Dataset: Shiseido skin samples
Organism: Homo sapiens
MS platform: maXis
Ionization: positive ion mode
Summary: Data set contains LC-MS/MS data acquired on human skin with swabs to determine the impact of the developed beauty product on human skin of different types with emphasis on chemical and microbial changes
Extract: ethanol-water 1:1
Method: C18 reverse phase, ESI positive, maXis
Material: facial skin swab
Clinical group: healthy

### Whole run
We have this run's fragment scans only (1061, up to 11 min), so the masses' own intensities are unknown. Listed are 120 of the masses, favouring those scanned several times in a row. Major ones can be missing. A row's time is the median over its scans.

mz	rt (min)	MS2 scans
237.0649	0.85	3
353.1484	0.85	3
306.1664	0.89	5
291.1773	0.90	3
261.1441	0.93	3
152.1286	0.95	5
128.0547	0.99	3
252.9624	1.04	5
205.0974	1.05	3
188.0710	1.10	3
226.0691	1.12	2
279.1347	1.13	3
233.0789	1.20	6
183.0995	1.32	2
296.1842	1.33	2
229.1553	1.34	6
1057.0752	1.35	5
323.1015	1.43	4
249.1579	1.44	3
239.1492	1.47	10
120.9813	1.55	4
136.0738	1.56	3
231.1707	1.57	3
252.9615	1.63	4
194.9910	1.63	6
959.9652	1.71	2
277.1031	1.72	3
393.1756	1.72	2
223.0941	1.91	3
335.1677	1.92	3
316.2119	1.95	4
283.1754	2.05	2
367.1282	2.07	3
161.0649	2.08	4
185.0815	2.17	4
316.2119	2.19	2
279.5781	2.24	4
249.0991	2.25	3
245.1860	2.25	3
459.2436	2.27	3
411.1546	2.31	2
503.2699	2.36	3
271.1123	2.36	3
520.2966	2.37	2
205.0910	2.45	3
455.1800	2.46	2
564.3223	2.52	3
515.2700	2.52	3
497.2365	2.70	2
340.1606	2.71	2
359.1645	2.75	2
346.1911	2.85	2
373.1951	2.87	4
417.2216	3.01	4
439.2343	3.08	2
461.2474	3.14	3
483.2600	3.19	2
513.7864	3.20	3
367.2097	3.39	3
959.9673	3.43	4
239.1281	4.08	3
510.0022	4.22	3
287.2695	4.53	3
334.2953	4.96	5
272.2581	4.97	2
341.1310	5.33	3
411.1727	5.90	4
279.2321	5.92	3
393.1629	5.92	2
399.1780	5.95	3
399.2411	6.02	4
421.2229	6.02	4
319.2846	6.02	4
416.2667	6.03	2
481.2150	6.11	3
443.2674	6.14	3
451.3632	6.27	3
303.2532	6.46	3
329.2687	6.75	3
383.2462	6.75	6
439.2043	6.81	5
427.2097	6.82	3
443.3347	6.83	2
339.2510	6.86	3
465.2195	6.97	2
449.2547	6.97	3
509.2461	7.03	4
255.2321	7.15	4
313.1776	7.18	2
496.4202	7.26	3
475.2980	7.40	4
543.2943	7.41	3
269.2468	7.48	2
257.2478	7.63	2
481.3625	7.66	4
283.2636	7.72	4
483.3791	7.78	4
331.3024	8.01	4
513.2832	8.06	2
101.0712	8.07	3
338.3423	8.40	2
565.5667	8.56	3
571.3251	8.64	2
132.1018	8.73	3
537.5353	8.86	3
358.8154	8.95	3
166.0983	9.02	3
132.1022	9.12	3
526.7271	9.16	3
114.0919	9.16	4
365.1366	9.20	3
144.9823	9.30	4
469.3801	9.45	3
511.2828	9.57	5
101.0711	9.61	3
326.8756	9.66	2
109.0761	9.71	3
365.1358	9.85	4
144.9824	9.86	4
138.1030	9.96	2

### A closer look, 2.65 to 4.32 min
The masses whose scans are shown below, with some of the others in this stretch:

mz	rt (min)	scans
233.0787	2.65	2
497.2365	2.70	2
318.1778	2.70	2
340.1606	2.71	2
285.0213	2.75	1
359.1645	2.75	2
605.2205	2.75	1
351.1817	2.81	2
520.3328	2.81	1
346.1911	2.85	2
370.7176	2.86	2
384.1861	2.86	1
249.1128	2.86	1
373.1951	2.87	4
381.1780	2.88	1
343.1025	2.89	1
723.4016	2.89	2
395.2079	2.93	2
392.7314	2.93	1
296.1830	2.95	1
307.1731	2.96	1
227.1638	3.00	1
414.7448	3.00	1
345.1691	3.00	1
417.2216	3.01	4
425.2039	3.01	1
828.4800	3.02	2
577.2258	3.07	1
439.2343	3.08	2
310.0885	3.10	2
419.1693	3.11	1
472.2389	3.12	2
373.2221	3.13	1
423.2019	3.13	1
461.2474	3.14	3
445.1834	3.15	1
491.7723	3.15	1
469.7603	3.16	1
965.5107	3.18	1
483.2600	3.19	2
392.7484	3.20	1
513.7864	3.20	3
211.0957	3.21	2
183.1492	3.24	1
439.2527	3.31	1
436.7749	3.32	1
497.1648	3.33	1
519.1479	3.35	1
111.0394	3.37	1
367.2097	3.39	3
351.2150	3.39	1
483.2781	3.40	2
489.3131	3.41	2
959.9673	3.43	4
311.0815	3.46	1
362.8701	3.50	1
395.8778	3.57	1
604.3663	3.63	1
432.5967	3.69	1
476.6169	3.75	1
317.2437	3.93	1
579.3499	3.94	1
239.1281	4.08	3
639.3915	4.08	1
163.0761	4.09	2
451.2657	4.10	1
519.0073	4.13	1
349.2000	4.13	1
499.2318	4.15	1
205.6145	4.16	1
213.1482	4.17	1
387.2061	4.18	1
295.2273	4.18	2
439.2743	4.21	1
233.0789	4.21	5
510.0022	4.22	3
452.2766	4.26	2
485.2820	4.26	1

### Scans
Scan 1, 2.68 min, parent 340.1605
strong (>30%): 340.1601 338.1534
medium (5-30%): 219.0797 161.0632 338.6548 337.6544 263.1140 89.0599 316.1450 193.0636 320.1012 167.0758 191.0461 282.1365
Fragments with one fitting formula: 89.0599 C4H9O2+. Often a marker: 89.0599 (polyethylene glycol unit); isomers are possible.

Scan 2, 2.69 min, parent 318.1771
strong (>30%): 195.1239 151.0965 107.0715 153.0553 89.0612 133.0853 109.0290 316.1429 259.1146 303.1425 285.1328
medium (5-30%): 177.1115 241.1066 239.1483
Fragments with one fitting formula: 89.0612 C4H9O2+. Often a marker: 89.0612 (polyethylene glycol unit); isomers are possible.

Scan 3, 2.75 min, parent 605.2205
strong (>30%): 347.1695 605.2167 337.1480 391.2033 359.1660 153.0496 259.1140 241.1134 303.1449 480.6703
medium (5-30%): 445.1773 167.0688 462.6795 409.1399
Tentative composition C28H38NaO13+. A better scan would help confirm this. Confidence 0.68.
Possible structures for C28H38O13 [M+Na]+ (probability):
0.16 Lyoniresinol 9'-glucoside, COc1cc(C2c3c(cc(OC)c(O)c3OC)CC(CO)C2COC2OC(CO)C(O)C(O)C2O)cc(OC)c1O
0.04 5,5'-Dimethoxylariciresinol 4-O-glucoside, COc1cc(CC2COC(c3cc(OC)c(OC4OC(CO)C(O)C(O)C4O)c(OC)c3)C2CO)cc(OC)c1O
0.03 Lyoniresinol 9-glucoside, COc1cc(C2c3c(cc(OC)c(O)c3OC)CC(COC3OC(CO)C(O)C(O)C3O)C2CO)cc(OC)c1O
0.77 something else

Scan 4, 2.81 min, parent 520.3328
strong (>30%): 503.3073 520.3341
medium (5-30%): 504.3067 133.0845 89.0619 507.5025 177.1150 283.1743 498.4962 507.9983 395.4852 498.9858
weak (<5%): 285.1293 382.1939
Tentative composition C22H50NO12+. A better scan would help confirm this. Confidence 0.73.
Assigned peaks:
520.3341 C22H50NO12+ precursor
504.3067 C21H46NO12+
503.3073 C22H47O12+
283.1743 C12H27O7+
133.0845 C6H13O3+

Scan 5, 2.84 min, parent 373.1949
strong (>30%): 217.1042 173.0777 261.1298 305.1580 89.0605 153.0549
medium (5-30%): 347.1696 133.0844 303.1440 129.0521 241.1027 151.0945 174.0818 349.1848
Fragments with one fitting formula: 89.0605 C4H9O2+. Often a marker: 89.0605 (polyethylene glycol unit); isomers are possible.

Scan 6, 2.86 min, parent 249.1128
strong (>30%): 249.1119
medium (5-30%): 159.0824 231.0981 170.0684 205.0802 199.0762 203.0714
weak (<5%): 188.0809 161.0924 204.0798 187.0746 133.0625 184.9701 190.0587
Ion formula C14H17O4+; adduct and structure open.

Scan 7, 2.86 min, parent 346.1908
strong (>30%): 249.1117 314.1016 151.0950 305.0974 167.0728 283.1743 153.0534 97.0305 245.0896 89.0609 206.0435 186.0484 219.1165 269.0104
Fragments with one fitting formula: 89.0609 C4H9O2+. Often a marker: 89.0609 (polyethylene glycol unit); isomers are possible.

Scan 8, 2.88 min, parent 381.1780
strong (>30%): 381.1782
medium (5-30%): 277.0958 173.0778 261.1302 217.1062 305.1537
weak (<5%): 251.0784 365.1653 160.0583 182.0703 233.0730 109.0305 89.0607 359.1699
Fragments with one fitting formula: 89.0607 C4H9O2+. Often a marker: 89.0607 (polyethylene glycol unit); isomers are possible.

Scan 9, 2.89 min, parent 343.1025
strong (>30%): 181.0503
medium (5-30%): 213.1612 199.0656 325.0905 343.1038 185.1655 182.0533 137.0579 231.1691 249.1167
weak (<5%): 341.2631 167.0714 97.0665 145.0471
Likely formula C15H18O9 ([M+H]+, ion C15H19O9+). A better scan would help confirm this. Confidence 0.74.
Assigned peaks:
343.1038 C15H19O9+ precursor
325.0905 C15H17O8+
181.0503 C9H9O4+
167.0714 C9H11O3+
97.0665 C6H9O+

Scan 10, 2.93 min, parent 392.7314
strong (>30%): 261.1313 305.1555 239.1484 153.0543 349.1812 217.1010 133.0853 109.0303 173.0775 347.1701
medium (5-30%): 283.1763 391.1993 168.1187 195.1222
Unknown.

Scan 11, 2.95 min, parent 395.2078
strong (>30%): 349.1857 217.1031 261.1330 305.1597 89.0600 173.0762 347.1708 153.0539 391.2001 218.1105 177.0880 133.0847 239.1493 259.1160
Tentative composition C19H32NaO7+. This ion alone may not settle the call. Confidence 0.53.
Assigned peaks:
239.1493 C10H23O6+
177.0880 C9H14NaO2+
133.0847 C6H13O3+
89.0600 C4H9O2+

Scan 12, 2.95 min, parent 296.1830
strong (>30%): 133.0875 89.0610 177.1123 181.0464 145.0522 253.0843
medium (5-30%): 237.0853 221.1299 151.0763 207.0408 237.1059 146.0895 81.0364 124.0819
Tentative composition C16H26NO4+. A better scan would help confirm this. Much of the strong signal is not assigned to this ion.

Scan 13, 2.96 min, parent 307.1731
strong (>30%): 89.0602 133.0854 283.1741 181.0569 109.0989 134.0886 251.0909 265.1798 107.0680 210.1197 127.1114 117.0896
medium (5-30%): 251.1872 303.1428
Mass differences fit C6H12O6 to 127.1114. Fragments with one fitting formula: 89.0602 C4H9O2+. Often a marker: 89.0602 (polyethylene glycol unit); isomers are possible.

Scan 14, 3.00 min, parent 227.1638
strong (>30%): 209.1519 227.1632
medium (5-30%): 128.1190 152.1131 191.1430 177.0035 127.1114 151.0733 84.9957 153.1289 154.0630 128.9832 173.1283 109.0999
Tentative composition C13H23O3+. Confidence 0.55.
Assigned peaks:
227.1632 C13H23O3+ precursor
209.1519 C13H21O2+
191.1430 C13H19O+
153.1289 C10H17O+
127.1114 C8H15O+
109.0999 C8H13+

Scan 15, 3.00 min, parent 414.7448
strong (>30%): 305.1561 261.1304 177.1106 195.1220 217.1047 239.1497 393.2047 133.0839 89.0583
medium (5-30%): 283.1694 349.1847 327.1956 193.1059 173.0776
Fragments with one fitting formula: 89.0583 C4H9O2+. Often a marker: 89.0583 (polyethylene glycol unit); isomers are possible.

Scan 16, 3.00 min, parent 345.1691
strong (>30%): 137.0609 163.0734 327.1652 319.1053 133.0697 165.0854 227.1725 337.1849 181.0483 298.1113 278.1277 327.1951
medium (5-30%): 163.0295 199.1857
Tentative composition C20H25O5+. Much of the strong signal is not assigned to this ion.

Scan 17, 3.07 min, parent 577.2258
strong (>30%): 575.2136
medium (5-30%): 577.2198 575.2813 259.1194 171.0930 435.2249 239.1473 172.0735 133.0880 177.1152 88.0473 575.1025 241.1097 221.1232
Tentative composition C27H38NaO12+. This ion alone may not settle the call.

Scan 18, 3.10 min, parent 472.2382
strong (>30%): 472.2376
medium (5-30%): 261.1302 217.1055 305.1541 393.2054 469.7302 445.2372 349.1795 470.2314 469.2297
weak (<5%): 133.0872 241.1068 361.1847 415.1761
No confident match or formula.

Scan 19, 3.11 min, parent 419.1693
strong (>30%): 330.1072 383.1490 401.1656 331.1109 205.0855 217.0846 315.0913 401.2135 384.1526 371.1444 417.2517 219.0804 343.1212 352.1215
Tentatively syringaresinol, COc1cc(C2OCC3C(c4cc(OC)c(O)c(OC)c4)OCC23)cc(OC)c1O or a related isomer (C22H26O8, [M+H]+). Much of the strong signal is not assigned to this ion.

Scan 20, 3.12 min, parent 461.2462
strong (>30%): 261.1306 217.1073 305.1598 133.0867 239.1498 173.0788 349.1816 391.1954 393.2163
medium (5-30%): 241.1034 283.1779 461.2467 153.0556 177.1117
Candidate ion formulas, none certain: C25H37N2O4S+, score 0.10.

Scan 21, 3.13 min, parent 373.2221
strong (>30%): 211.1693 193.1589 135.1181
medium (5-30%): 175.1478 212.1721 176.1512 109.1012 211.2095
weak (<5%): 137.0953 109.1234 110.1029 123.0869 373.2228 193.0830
Tentatively CC1=C(CCC(C)OC2OC(CO)C(O)C(O)C2O)C(C)(C)CC(=O)C1 or a related isomer (C19H32O7, [M+H]+). Confidence 0.53. Likely class: Fatty Acyls.
Assigned peaks:
373.2228 C19H33O7+ precursor
211.1693 C13H23O2+
193.1589 C13H21O+
175.1478 C13H19+
137.0953 C9H13O+
135.1181 C10H15+
109.1012 C8H13+

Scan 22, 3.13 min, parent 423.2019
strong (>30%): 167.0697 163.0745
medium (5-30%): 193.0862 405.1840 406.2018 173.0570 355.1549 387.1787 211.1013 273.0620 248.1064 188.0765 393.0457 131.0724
Tentative composition C22H31O8+. Confidence 0.66.
Assigned peaks:
387.1787 C22H27O6+
355.1549 C21H23O5+
273.0620 C11H13O8+
193.0862 C11H13O3+
167.0697 C9H11O3+
163.0745 C10H11O2+
Possible structures for C22H30O8 [M+H]+ (probability):
0.38 5,5'-Dimethoxysecoisolariciresinol, COc1cc(CC(CO)C(CO)Cc2cc(OC)c(O)c(OC)c2)cc(OC)c1O
0.04 1,4-bis(3,4,5-trimethoxyphenyl)butane-1,4-diol, COc1cc(C(O)CCC(O)c2cc(OC)c(OC)c(OC)c2)cc(OC)c1OC
0.58 something else

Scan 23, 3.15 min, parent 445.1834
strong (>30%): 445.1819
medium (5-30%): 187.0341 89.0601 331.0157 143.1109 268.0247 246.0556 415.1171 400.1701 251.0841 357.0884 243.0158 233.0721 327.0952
Ion formula C22H30NaO8+; adduct and structure open. This ion alone may not settle the call.

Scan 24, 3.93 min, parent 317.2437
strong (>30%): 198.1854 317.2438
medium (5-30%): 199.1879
Likely 2-[2-(decanoylamino)ethyl-(2-hydroxyethyl)amino]acetic acid, CCCCCCCCCC(=O)NCCN(CCO)CC(=O)O (C16H32N2O4, [M+H]+). Confidence 0.77. Likely class: Carboxylic acids and derivatives.
Assigned peaks:
317.2438 C16H33N2O4+ precursor
198.1854 C12H24NO+
Possible structures for C16H32N2O4 [M+H]+ (probability):
0.77 2-[2-(decanoylamino)ethyl-(2-hydroxyethyl)amino]acetic acid, CCCCCCCCCC(=O)NCCN(CCO)CC(=O)O
0.23 something else

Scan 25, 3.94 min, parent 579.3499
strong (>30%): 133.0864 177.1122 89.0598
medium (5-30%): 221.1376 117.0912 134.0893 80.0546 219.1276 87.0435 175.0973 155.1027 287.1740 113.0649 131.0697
Fragments with one fitting formula: 89.0598 C4H9O2+, 87.0435 C4H7O2+. Often a marker: 89.0598 (polyethylene glycol unit); isomers are possible.

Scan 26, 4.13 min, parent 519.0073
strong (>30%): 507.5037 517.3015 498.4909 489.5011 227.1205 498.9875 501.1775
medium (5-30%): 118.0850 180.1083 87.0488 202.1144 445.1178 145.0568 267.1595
Fragments with one fitting formula: 118.0850 C5H12NO2+.

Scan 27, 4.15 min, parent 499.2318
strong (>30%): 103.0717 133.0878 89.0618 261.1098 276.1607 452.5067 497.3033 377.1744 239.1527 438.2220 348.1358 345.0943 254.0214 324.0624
Tentative composition C26H36NaO8+. A better scan would help confirm this.

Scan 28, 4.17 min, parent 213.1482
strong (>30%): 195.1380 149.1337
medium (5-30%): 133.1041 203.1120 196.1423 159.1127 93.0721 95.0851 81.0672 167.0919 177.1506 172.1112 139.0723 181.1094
Likely formula C12H20O3 ([M+H]+, ion C12H21O3+).

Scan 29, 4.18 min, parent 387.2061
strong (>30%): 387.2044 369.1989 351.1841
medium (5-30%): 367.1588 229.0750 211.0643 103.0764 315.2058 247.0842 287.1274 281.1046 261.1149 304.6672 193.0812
Candidate ion formulas, none certain: C17H31N4O4S+, score 0.09. Mass differences fit 2 H2O to 351.1841.

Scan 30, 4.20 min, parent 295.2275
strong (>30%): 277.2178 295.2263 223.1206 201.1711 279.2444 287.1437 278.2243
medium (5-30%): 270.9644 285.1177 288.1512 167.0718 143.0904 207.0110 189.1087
Ion formula C18H31O3+; adduct and structure open. Much of the strong signal is not assigned to this ion.

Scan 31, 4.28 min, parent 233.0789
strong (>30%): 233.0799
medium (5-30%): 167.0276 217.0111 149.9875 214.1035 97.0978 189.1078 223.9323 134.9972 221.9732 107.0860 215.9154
Tentative composition C11H14NaO4+. Much of the strong signal is not assigned to this ion.

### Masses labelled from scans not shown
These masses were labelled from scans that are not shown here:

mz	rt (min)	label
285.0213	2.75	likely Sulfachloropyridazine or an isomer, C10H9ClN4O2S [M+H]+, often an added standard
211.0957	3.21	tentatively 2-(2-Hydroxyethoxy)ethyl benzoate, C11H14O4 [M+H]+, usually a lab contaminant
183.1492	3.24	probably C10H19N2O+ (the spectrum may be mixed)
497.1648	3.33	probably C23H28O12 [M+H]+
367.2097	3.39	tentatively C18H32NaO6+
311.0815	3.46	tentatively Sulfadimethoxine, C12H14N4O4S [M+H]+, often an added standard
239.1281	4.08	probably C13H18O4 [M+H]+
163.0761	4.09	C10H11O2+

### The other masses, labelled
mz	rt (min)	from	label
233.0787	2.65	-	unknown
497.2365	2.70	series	probably a PEG-type polymer or detergent, one of a series with steps of C2H4O
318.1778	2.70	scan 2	unknown
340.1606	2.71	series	probably a PEG-type polymer or detergent, one of a series with steps of C2H4O
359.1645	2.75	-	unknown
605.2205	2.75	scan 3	tentatively C28H38NaO13+
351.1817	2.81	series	probably a PEG-type polymer or detergent, one of a series with steps of C2H4O
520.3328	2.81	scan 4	tentatively C22H50NO12+
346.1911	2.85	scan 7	unknown
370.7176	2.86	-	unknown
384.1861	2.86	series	probably a PEG-type polymer or detergent, one of a series with steps of C2H4O
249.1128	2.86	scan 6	probably C14H17O4+
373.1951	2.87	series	probably a PEG-type polymer or detergent, one of a series with steps of C2H4O
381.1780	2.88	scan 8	unknown
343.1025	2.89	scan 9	probably C15H18O9 [M+H]+
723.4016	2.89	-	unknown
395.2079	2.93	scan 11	tentatively C19H32NaO7+, in a PEG-type series, so probably a contaminant
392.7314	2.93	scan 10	unknown
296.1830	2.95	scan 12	tentatively C16H26NO4+ (the spectrum may be mixed)
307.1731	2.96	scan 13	unknown
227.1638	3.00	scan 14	tentatively C13H23O3+
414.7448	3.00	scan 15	unknown
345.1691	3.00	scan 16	tentatively C20H25O5+ (the spectrum may be mixed)
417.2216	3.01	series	probably a PEG-type polymer or detergent, one of a series with steps of C2H4O
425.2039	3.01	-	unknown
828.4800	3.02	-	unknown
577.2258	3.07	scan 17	tentatively C27H38NaO12+
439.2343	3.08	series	probably a PEG-type polymer or detergent, one of a series with steps of C2H4O
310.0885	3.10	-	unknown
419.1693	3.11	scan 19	tentatively syringaresinol or an isomer, C22H26O8 [M+H]+ (the spectrum may be mixed)
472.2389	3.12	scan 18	unknown
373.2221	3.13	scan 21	tentatively CC1=C(CCC(C)OC2OC(CO)C(O)C(O)C2O)C(C)(C)CC(=O)C1 or an isomer, C19H32O7 [M+H]+
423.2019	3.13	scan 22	tentatively C22H31O8+
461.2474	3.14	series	probably a PEG-type polymer or detergent, one of a series with steps of C2H4O
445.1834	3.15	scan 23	probably C22H30NaO8+
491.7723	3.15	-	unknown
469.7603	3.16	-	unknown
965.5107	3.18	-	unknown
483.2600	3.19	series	probably a PEG-type polymer or detergent, one of a series with steps of C2H4O
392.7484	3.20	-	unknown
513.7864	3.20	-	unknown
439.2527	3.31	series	probably a PEG-type polymer or detergent, one of a series with steps of C2H4O
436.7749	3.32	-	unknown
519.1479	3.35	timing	probably [M+Na]+ of the molecule that gives 497.1648 (C23H28O12)
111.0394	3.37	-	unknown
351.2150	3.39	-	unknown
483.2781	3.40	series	probably a PEG-type polymer or detergent, one of a series with steps of C2H4O
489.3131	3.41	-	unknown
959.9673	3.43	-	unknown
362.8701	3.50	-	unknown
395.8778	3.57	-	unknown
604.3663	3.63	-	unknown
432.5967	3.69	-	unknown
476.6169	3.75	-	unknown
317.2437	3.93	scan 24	likely 2-[2-(decanoylamino)ethyl-(2-hydroxyethyl)amino]acetic acid, C16H32N2O4 [M+H]+, usually a lab contaminant
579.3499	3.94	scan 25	unknown
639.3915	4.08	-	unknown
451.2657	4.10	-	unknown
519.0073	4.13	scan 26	unknown
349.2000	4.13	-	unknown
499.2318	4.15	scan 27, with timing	probably [2M+Na]+ of the molecule that gives 239.1281 (C13H18O4)
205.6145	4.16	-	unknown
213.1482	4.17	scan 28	probably C12H20O3 [M+H]+
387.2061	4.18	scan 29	unknown
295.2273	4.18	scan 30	probably C18H31O3+ (the spectrum may be mixed)
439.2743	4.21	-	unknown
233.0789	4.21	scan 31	tentatively C11H14NaO4+ (the spectrum may be mixed)
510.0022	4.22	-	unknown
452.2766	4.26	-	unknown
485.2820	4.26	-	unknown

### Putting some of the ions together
- At 3.33 min, 2 masses probably come from one molecule, C23H28O12: 497.1648 [M+H]+ and 519.1479 [M+Na]+.
- At 4.08 min, 2 masses probably come from one molecule, C13H18O4: 239.1281 [M+H]+ and 499.2318 [2M+Na]+.